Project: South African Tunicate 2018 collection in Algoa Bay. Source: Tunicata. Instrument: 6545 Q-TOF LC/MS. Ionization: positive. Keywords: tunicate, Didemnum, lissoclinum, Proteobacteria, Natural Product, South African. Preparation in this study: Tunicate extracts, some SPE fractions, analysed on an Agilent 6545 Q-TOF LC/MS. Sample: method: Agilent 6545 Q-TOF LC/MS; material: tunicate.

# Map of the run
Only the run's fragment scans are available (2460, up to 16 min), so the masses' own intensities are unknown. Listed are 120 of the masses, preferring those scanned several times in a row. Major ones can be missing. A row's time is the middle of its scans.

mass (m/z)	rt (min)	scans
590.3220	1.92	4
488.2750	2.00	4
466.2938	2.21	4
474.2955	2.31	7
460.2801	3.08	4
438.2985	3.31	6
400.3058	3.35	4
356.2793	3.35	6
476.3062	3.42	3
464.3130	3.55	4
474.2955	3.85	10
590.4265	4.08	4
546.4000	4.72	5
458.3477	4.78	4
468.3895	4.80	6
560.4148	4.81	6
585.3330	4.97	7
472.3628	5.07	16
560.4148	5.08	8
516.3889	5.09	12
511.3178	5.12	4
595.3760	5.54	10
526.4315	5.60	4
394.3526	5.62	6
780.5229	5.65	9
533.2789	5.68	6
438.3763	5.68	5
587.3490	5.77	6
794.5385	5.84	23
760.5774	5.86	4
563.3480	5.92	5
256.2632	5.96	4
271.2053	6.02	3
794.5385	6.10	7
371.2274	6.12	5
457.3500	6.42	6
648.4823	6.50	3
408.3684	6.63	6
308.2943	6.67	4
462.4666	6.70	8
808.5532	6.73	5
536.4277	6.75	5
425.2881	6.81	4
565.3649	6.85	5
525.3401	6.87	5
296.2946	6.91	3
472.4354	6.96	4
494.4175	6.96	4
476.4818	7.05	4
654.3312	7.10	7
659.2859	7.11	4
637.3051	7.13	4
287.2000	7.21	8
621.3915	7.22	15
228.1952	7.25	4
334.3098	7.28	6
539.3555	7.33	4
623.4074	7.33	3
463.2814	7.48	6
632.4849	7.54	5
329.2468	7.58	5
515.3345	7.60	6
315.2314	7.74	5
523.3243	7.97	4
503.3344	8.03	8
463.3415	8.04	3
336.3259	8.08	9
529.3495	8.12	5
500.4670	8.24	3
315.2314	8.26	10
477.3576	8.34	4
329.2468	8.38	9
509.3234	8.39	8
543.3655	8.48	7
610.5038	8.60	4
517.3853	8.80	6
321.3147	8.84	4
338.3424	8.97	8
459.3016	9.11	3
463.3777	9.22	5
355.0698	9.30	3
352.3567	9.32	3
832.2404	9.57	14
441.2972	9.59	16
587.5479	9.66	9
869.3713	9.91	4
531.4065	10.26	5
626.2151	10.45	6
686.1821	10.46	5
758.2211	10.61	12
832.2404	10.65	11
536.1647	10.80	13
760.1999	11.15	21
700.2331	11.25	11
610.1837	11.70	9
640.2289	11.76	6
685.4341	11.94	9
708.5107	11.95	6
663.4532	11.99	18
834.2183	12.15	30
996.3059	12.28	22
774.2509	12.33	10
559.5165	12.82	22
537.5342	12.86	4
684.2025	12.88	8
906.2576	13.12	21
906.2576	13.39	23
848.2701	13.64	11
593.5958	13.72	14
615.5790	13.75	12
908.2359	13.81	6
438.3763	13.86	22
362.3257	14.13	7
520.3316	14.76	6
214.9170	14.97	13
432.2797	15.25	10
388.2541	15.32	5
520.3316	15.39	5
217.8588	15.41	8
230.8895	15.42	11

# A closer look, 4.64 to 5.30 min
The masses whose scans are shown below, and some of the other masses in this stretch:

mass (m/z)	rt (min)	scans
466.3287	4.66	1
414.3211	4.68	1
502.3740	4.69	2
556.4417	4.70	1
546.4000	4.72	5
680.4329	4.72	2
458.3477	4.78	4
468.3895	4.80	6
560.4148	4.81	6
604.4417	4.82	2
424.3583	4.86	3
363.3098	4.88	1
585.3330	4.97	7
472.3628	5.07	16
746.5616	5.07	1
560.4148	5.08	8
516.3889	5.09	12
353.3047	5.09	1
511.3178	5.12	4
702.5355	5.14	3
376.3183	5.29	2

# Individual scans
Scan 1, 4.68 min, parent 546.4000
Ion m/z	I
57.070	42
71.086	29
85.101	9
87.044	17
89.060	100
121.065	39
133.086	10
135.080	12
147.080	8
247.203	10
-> C29H56NO8+; most likely C29H52O8 as [M+NH4]+. No structure assigned. (p = 0.92).
Chance of each structure for C29H52O8 [M+NH4]+:
- 0.55 CCCCCCCCCc1ccc(OCCOCCOCCOCCOCCOCCOCCO)cc1
- 0.09 CCCCCCC(C)(C)c1ccc(OCCOCCOCCOCCOCCOCCOCCO)cc1
- 0.04 CCC(C)CCC(CC)c1ccc(OCCOCCOCCOCCOCCOCCOCCO)cc1
- 0.32 something else
Peak formulas, by exact mass:
- 57.070 C4H9+
- 71.086 C5H11+
- 85.101 C6H13+
- 87.044 C4H7O2+
- 121.065 C8H9O+
- 135.080 C9H11O+
- 147.080 C10H11O+

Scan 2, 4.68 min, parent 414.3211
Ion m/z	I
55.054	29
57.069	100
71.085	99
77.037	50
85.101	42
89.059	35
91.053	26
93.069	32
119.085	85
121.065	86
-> Best ion formula, uncertain: C23H44NO5+. (p = 0.84).
Peak formulas, by exact mass:
- 55.054 C4H7+
- 57.069 C4H9+
- 71.085 C5H11+
- 85.101 C6H13+
- 93.069 C7H9+
- 119.085 C9H11+
- 121.065 C8H9O+

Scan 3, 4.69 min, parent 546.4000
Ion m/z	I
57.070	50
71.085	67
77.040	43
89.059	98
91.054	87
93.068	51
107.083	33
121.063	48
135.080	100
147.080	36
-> Best ion formula, uncertain: C29H56NO8+. (p = 0.60).
Peak formulas, by exact mass:
- 57.070 C4H9+
- 71.085 C5H11+
- 91.054 C7H7+
- 135.080 C9H11O+
- 147.080 C10H11O+

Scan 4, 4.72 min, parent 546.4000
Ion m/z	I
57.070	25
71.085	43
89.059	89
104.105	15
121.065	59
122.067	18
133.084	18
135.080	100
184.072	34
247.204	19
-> Small ions: 121.065 C8H9O+, 89.059 C4H9O2+, 71.085 C5H11+, 57.070 C4H9+. Often a marker: 89.059 (polyethylene glycol unit); isomers are possible.

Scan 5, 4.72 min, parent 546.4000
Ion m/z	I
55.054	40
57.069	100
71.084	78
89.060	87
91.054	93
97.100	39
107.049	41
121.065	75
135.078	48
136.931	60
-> Best ion formula, uncertain: C29H56NO8+.

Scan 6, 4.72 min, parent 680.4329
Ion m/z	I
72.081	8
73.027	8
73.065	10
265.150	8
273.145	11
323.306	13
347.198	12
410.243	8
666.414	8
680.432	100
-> Small ions: 73.065 C4H9O+, 73.027 C3H5O2+, 72.081 C4H10N+.

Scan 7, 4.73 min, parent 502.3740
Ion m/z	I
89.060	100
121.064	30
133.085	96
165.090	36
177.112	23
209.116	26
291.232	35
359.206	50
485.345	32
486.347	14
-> C27H52NO7+; most likely C27H48O7 as [M+NH4]+. No structure assigned. (p = 0.97). Likely class: Benzene and substituted derivatives.
Chance of each structure for C27H48O7 [M+NH4]+:
- 0.21 CCCCCCC(C)(C)c1ccc(OCCOCCOCCOCCOCCOCCO)cc1
- 0.14 CCCCCCCCCc1ccc(OCCOCCOCCOCCOCCOCCO)cc1
- 0.65 something else
Peak formulas, by exact mass:
- 121.064 C8H9O+
- 165.090 C10H13O2+
- 209.116 C12H17O3+
- 359.206 C18H31O7+ (loss of C9H21N)
- 485.345 C27H49O7+ (loss of NH3)

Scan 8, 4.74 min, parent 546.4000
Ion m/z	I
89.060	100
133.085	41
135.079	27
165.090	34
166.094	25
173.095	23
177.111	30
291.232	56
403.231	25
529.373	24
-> C29H56NO8+; most likely C29H52O8 as [M+NH4]+. No structure assigned. (p = 0.83). Likely class: Phenol ethers.
Chance of each structure for C29H52O8 [M+NH4]+:
- 0.38 CCCCCCCCCc1ccc(OCCOCCOCCOCCOCCOCCOCCO)cc1
- 0.62 something else
Peak formulas, by exact mass:
- 165.090 C10H13O2+
- 173.095 C12H13O+
- 291.232 C19H31O2+
- 403.231 C20H35O8+ (loss of C9H21N)
- 529.373 C29H53O8+ (loss of NH3)

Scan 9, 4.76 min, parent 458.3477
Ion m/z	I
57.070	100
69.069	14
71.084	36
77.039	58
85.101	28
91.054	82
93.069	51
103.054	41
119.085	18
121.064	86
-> Best ion formula, uncertain: C25H48NO6+. A better scan would help confirm this. (p = 0.79).
Peak formulas, by exact mass:
- 57.070 C4H9+
- 69.069 C5H9+
- 77.039 C6H5+
- 85.101 C6H13+
- 91.054 C7H7+
- 93.069 C7H9+
- 103.054 C8H7+
- 119.085 C9H11+
- 121.064 C8H9O+

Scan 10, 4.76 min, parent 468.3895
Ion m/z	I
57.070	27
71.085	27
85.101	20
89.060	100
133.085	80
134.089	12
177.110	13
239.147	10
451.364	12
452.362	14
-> Tentatively Hexaethylene glycol monododecyl ether, CCCCCCCCCCCCOCCOCCOCCOCCOCCOCCO or a related isomer (C24H50O7, [M+NH4]+). (p = 0.54). Likely class: Organooxygen compounds.
Peak formulas, by exact mass:
- 57.070 C4H9+
- 71.085 C5H11+
- 85.101 C6H13+
- 451.364 C24H51O7+ (loss of NH3)

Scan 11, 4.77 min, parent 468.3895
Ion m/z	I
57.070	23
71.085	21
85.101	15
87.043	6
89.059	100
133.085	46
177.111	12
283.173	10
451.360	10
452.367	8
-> Tentatively Hexaethylene glycol monododecyl ether, CCCCCCCCCCCCOCCOCCOCCOCCOCCOCCO or a related isomer (C24H50O7, [M+NH4]+). (p = 0.55). Likely class: Organooxygen compounds.
Peak formulas, by exact mass:
- 57.070 C4H9+
- 71.085 C5H11+
- 85.101 C6H13+
- 87.043 C4H7O2+
- 451.360 C24H51O7+ (loss of NH3)

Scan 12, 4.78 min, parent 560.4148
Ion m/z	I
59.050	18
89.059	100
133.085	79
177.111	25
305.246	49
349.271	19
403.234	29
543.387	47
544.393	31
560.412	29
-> Best ion formula, uncertain: C30H58NO8+. (p = 0.58).
Peak formulas, by exact mass:
- 59.050 C3H7O+
- 305.246 C20H33O2+
- 403.234 C20H35O8+ (loss of C10H23N)
- 543.387 C30H55O8+ (loss of NH3)
- 560.412 C30H58NO8+ precursor

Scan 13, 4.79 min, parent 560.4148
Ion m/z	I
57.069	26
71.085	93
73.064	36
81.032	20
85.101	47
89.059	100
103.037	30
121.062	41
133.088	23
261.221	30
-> Best ion formula, uncertain: C30H58NO8+. (p = 0.58).
Peak formulas, by exact mass:
- 57.069 C4H9+
- 71.085 C5H11+
- 73.064 C4H9O+
- 81.032 C5H5O+
- 85.101 C6H13+
- 261.221 C18H29O+

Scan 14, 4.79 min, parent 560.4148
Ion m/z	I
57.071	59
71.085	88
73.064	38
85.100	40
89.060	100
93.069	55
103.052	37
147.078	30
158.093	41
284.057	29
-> C30H58NO8+; most likely C30H54O8 as [M+NH4]+. No structure assigned. A better scan would help confirm this. (p = 0.90).
Peak formulas, by exact mass:
- 71.085 C5H11+
- 85.100 C6H13+
- 93.069 C7H9+

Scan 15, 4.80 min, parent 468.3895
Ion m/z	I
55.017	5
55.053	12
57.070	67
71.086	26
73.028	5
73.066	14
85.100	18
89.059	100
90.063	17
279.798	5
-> C24H54NO7+; most likely C24H50O7 as [M+NH4]+. No structure assigned. (p = 0.89). Likely class: Organooxygen compounds.
Chance of each structure for C24H50O7 [M+NH4]+:
- 0.54 Hexaethylene glycol monododecyl ether, CCCCCCCCCCCCOCCOCCOCCOCCOCCOCCO
- 0.46 something else
Peak formulas, by exact mass:
- 55.017 C3H3O+
- 55.053 C4H7+
- 57.070 C4H9+
- 71.086 C5H11+
- 73.028 C3H5O2+
- 73.066 C4H9O+

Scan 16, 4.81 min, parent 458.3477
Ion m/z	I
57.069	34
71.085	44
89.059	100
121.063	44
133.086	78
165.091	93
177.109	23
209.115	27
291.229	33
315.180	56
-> C25H48NO6+; most likely C25H44O6 as [M+NH4]+. No structure assigned. (p = 0.94).
Chance of each structure for C25H44O6 [M+NH4]+:
- 0.28 CCCCCCC(C)(C)c1ccc(OCCOCCOCCOCCOCCO)cc1
- 0.14 CCCCCCCCCc1ccc(OCCOCCOCCOCCOCCO)cc1
- 0.58 something else
Peak formulas, by exact mass:
- 57.069 C4H9+
- 71.085 C5H11+
- 165.091 C10H13O2+
- 315.180 C16H27O6+ (loss of C9H21N)

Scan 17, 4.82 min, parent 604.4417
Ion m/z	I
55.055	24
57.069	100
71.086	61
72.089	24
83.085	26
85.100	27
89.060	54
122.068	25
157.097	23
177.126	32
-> Best ion formula, uncertain: C32H62NO9+. A better scan would help confirm this. (p = 0.80).
Chance of each structure for C32H58O9 [M+NH4]+:
- 0.15 CCCCCCCCCCOCCOCCOCCOCCOCCOCCOCCOCCOc1ccccc1
- 0.85 something else
Peak formulas, by exact mass:
- 55.055 C4H7+
- 57.069 C4H9+
- 71.086 C5H11+
- 83.085 C6H11+

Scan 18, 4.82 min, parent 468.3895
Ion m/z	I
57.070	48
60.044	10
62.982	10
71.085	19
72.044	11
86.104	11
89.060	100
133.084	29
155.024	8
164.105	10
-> Tentatively Hexaethylene glycol monododecyl ether, CCCCCCCCCCCCOCCOCCOCCOCCOCCOCCO or a related isomer (C24H50O7, [M+NH4]+). (p = 0.55). Likely class: Organooxygen compounds.
Peak formulas, by exact mass:
- 57.070 C4H9+
- 71.085 C5H11+

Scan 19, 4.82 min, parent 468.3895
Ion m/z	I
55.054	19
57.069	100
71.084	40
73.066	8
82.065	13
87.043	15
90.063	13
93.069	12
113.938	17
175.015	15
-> C24H54NO7+; most likely C24H50O7 as [M+NH4]+. No structure assigned. A better scan would help confirm this. (p = 0.70).
Chance of each structure for C24H50O7 [M+NH4]+:
- 0.30 Hexaethylene glycol monododecyl ether, CCCCCCCCCCCCOCCOCCOCCOCCOCCOCCO
- 0.70 something else
Peak formulas, by exact mass:
- 55.054 C4H7+
- 57.069 C4H9+
- 87.043 C4H7O2+

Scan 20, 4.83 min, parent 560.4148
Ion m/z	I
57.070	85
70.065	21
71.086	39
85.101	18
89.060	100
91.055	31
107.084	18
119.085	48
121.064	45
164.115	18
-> The ion is C30H58NO8+. A better scan would help confirm this. (p = 0.96).
Peak formulas, by exact mass:
- 57.070 C4H9+
- 71.086 C5H11+
- 85.101 C6H13+
- 91.055 C7H7+
- 119.085 C9H11+
- 121.064 C8H9O+

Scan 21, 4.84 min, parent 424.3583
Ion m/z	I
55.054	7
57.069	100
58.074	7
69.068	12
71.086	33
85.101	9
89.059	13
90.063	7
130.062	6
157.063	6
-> Small ions: 89.059 C4H9O2+, 85.101 C6H13+, 71.086 C5H11+, 57.069 C4H9+, 55.054 C4H7+.

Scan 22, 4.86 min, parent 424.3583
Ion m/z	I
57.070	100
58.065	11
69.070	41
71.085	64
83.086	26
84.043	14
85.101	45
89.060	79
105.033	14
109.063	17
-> Small ions: 89.060 C4H9O2+, 85.101 C6H13+, 71.085 C5H11+, 69.070 C5H9+, 58.065 C3H8N+, 57.070 C4H9+. Often a marker: 89.060 (polyethylene glycol unit); isomers are possible.

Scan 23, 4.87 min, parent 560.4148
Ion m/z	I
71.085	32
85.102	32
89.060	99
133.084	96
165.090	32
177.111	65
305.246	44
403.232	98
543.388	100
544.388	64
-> C30H58NO8+; most likely C30H54O8 as [M+NH4]+. No structure assigned. (p = 0.92).
Peak formulas, by exact mass:
- 71.085 C5H11+
- 85.102 C6H13+
- 305.246 C20H33O2+
- 403.232 C20H35O8+ (loss of C10H23N)
- 543.388 C30H55O8+ (loss of NH3)

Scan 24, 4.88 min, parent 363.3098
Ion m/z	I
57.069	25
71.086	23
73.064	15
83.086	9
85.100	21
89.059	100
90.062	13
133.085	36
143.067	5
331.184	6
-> Level 3: C20H42O5 | [M+H]+ | 3,6,9,12-Tetraoxatetracosan-1-ol or isomer | CCCCCCCCCCCCOCCOCCOCCOCCO Chain isomers are possible.
Peak formulas, by exact mass:
- 57.069 C4H9+
- 71.086 C5H11+
- 73.064 C4H9O+
- 83.086 C6H11+
- 85.100 C6H13+

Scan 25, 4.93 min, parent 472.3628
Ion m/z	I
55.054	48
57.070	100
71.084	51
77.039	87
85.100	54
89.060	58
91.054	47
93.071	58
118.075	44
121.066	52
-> The ion is C26H50NO6+. (p = 0.96). Likely class: Benzene and substituted derivatives. A better scan would help confirm this.
Peak formulas, by exact mass:
- 55.054 C4H7+
- 57.070 C4H9+
- 77.039 C6H5+
- 91.054 C7H7+
- 93.071 C7H9+

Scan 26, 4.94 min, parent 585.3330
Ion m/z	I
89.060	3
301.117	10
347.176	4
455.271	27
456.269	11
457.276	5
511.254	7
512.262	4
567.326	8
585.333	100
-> Small ions: 89.060 C4H9O2+.

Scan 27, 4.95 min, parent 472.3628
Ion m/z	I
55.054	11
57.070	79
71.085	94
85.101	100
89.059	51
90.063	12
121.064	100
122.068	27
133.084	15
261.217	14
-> Best ion formula, uncertain: C26H50NO6+. (p = 0.63).
Chance of each structure for C26H46O6 [M+NH4]+:
- 0.14 1,2-bis[2-(2-hexoxyethoxy)ethoxy]benzene, CCCCCCOCCOCCOc1ccccc1OCCOCCOCCCCCC
- 0.07 CCCCCCCCCCOCCOCCOCCOCCOCCOc1ccccc1
- 0.79 something else
Peak formulas, by exact mass:
- 55.054 C4H7+
- 57.070 C4H9+
- 71.085 C5H11+
- 85.101 C6H13+
- 121.064 C8H9O+

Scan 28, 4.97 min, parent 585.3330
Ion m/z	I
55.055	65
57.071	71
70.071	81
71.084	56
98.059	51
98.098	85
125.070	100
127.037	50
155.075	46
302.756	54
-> Small ions: 57.071 C4H9+, 55.055 C4H7+.

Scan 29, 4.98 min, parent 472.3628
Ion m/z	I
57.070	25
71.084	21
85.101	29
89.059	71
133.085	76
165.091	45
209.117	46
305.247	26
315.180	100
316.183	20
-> C26H50NO6+; most likely C26H46O6 as [M+NH4]+. No structure assigned. (p = 0.90). Likely class: Benzene and substituted derivatives.
Chance of each structure for C26H46O6 [M+NH4]+:
- 0.50 CCOCCOCCOCCOCCOCCOc1ccc(C(C)(C)CC(C)(C)C)cc1
- 0.50 something else
Peak formulas, by exact mass:
- 57.070 C4H9+
- 85.101 C6H13+
- 165.091 C10H13O2+
- 209.117 C12H17O3+
- 315.180 C16H27O6+ (loss of C10H23N)

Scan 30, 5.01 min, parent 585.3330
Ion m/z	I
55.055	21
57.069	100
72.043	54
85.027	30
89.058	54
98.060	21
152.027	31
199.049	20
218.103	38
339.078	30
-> Small ions: 57.069 C4H9+, 55.055 C4H7+.

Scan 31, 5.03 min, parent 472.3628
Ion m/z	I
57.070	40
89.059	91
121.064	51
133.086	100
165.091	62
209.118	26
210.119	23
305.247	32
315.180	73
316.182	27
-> C26H50NO6+; most likely C26H46O6 as [M+NH4]+. No structure assigned. (p = 0.89). Likely class: Benzene and substituted derivatives.
Chance of each structure for C26H46O6 [M+NH4]+:
- 0.50 CCOCCOCCOCCOCCOCCOc1ccc(C(C)(C)CC(C)(C)C)cc1
- 0.50 something else
Peak formulas, by exact mass:
- 57.070 C4H9+
- 121.064 C8H9O+
- 165.091 C10H13O2+
- 315.180 C16H27O6+ (loss of C10H23N)

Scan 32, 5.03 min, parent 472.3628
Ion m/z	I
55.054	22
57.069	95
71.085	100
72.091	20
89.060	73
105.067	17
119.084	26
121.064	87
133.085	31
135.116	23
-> Best ion formula, uncertain: C26H50NO6+. (p = 0.60).
Peak formulas, by exact mass:
- 55.054 C4H7+
- 57.069 C4H9+
- 71.085 C5H11+
- 121.064 C8H9O+

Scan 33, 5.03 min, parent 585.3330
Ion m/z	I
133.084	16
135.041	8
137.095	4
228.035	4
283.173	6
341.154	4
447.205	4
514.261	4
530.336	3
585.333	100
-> Not annotated.

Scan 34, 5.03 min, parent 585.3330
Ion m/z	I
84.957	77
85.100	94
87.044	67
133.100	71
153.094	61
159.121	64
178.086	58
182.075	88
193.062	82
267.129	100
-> Small ions: 87.044 C4H7O2+.

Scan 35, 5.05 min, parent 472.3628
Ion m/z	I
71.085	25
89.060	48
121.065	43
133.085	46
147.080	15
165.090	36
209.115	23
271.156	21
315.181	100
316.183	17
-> C26H50NO6+; most likely C26H46O6 as [M+NH4]+. No structure assigned. (p = 0.95). Likely class: Benzene and substituted derivatives.
Chance of each structure for C26H46O6 [M+NH4]+:
- 0.07 CCCCCCCC(C)(C)c1ccc(OCCOCCOCCOCCOCCO)cc1 (in silico)
- 0.06 CCCCCCCCCCc1ccc(OCCOCCOCCOCCOCCO)cc1 (in silico)
- 0.87 something else
Peak formulas, by exact mass:
- 71.085 C5H11+
- 121.065 C8H9O+
- 147.080 C10H11O+
- 315.181 C16H27O6+ (loss of C10H23N)

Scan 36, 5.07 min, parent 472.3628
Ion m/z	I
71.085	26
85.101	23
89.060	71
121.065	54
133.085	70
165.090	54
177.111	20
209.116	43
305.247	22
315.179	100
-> C26H50NO6+; most likely C26H46O6 as [M+NH4]+. No structure assigned. (p = 0.96). Likely class: Benzene and substituted derivatives.
Chance of each structure for C26H46O6 [M+NH4]+:
- 0.07 CCCCCCCC(C)(C)c1ccc(OCCOCCOCCOCCOCCO)cc1 (in silico)
- 0.06 CCCCCCCCCCc1ccc(OCCOCCOCCOCCOCCO)cc1 (in silico)
- 0.87 something else
Peak formulas, by exact mass:
- 71.085 C5H11+
- 85.101 C6H13+
- 121.065 C8H9O+
- 165.090 C10H13O2+
- 209.116 C12H17O3+
- 315.179 C16H27O6+ (loss of C10H23N)

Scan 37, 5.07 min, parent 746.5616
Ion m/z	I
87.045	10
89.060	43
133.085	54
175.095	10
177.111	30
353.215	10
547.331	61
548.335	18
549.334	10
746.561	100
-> C37H80NO13+; most likely C37H76O13 as [M+NH4]+. No structure assigned. (p = 0.71). Likely class: Organooxygen compounds.
Chance of each structure for C37H76O13 [M+NH4]+:
- 0.09 CCCCCCCCCCCCCOCCOCCOCCOCCOCCOCCOCCOCCOCCOCCOCCOCCO
- 0.06 CCCCCCCCCCCC(C)OCCOCCOCCOCCOCCOCCOCCOCCOCCOCCOCCOCCO (in silico)
- 0.85 something else
Peak formulas, by exact mass:
- 87.045 C4H7O2+
- 89.060 C4H9O2+
- 133.085 C6H13O3+
- 177.111 C8H17O4+
- 353.215 C16H33O8+
- 547.331 C24H51O13+ (loss of C13H29N)
- 746.561 C37H80NO13+ precursor

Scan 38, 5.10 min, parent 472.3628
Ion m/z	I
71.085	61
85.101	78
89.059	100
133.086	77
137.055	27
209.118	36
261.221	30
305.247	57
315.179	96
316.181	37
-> Best ion formula, uncertain: C26H50NO6+. (p = 0.84).
Peak formulas, by exact mass:
- 71.085 C5H11+
- 85.101 C6H13+
- 209.118 C12H17O3+
- 315.179 C16H27O6+ (loss of C10H23N)

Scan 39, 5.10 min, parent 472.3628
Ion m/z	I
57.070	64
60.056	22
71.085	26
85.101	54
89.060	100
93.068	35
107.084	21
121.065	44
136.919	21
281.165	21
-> Best ion formula, uncertain: C26H50NO6+. (p = 0.83).
Chance of each structure for C26H46O6 [M+NH4]+:
- 0.14 1,2-bis[2-(2-hexoxyethoxy)ethoxy]benzene, CCCCCCOCCOCCOc1ccccc1OCCOCCOCCCCCC
- 0.05 1,3-bis[2-(2-hexoxyethoxy)ethoxy]benzene, CCCCCCOCCOCCOc1cccc(OCCOCCOCCCCCC)c1
- 0.81 something else
Peak formulas, by exact mass:
- 57.070 C4H9+
- 71.085 C5H11+
- 85.101 C6H13+
- 121.065 C8H9O+

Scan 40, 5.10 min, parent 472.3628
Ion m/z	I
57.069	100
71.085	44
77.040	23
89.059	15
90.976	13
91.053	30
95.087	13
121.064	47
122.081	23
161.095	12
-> Best ion formula, uncertain: C26H50NO6+. A better scan would help confirm this. (p = 0.82).
Peak formulas, by exact mass:
- 57.069 C4H9+
- 71.085 C5H11+
- 91.053 C7H7+
- 121.064 C8H9O+
- 161.095 C11H13O+

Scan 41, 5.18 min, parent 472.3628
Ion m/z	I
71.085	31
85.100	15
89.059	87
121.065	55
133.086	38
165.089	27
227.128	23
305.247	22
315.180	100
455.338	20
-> C26H50NO6+; most likely C26H46O6 as [M+NH4]+. No structure assigned. (p = 0.95). Likely class: Benzene and substituted derivatives.
Chance of each structure for C26H46O6 [M+NH4]+:
- 0.07 CCCCCCCC(C)(C)c1ccc(OCCOCCOCCOCCOCCO)cc1 (in silico)
- 0.06 CCCCCCCCCCc1ccc(OCCOCCOCCOCCOCCO)cc1 (in silico)
- 0.87 something else
Peak formulas, by exact mass:
- 71.085 C5H11+
- 121.065 C8H9O+
- 227.128 C12H19O4+
- 315.180 C16H27O6+ (loss of C10H23N)
- 455.338 C26H47O6+ (loss of NH3)

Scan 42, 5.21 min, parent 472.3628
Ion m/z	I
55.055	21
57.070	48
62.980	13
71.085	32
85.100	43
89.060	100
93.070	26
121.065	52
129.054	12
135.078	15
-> Best ion formula, uncertain: C26H50NO6+. (p = 0.60).
Chance of each structure for C26H46O6 [M+NH4]+:
- 0.10 1,2-bis[2-(2-hexoxyethoxy)ethoxy]benzene, CCCCCCOCCOCCOc1ccccc1OCCOCCOCCCCCC
- 0.90 something else
Peak formulas, by exact mass:
- 55.055 C4H7+
- 57.070 C4H9+
- 71.085 C5H11+
- 85.100 C6H13+
- 93.070 C7H9+
- 121.065 C8H9O+
- 129.054 C6H9O3+

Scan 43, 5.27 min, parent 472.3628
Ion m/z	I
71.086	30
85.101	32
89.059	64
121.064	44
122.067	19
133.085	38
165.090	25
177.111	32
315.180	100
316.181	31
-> C26H50NO6+; most likely C26H46O6 as [M+NH4]+. No structure assigned. (p = 0.94).
Peak formulas, by exact mass:
- 71.086 C5H11+
- 85.101 C6H13+
- 121.064 C8H9O+
- 315.180 C16H27O6+ (loss of C10H23N)

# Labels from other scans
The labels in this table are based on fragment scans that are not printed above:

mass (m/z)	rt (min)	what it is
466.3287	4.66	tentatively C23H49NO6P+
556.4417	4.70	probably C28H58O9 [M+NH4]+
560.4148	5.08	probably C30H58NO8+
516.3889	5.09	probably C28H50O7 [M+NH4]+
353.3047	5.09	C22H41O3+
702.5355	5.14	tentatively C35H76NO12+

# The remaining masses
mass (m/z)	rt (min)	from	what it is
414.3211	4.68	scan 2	tentatively C23H44NO5+
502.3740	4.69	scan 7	probably C27H48O7 [M+NH4]+
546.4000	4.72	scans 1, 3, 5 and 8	probably C29H52O8 [M+NH4]+
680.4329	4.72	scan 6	unknown
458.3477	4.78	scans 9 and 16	probably C25H44O6 [M+NH4]+
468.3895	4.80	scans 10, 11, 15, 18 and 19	tentatively Hexaethylene glycol monododecyl ether or an isomer, C24H50O7 [M+NH4]+, usually a lab contaminant
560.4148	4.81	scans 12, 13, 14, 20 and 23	probably C30H54O8 [M+NH4]+
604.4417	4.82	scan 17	tentatively C32H62NO9+
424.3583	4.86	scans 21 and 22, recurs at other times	unknown (perhaps background, or a peak's tail)
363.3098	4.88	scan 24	tentatively 3,6,9,12-Tetraoxatetracosan-1-ol or an isomer, C20H42O5 [M+H]+, usually a lab contaminant
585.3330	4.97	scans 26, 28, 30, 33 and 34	unknown
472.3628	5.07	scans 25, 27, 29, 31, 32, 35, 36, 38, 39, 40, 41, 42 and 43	probably C26H46O6 [M+NH4]+
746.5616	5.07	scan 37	probably C37H76O13 [M+NH4]+
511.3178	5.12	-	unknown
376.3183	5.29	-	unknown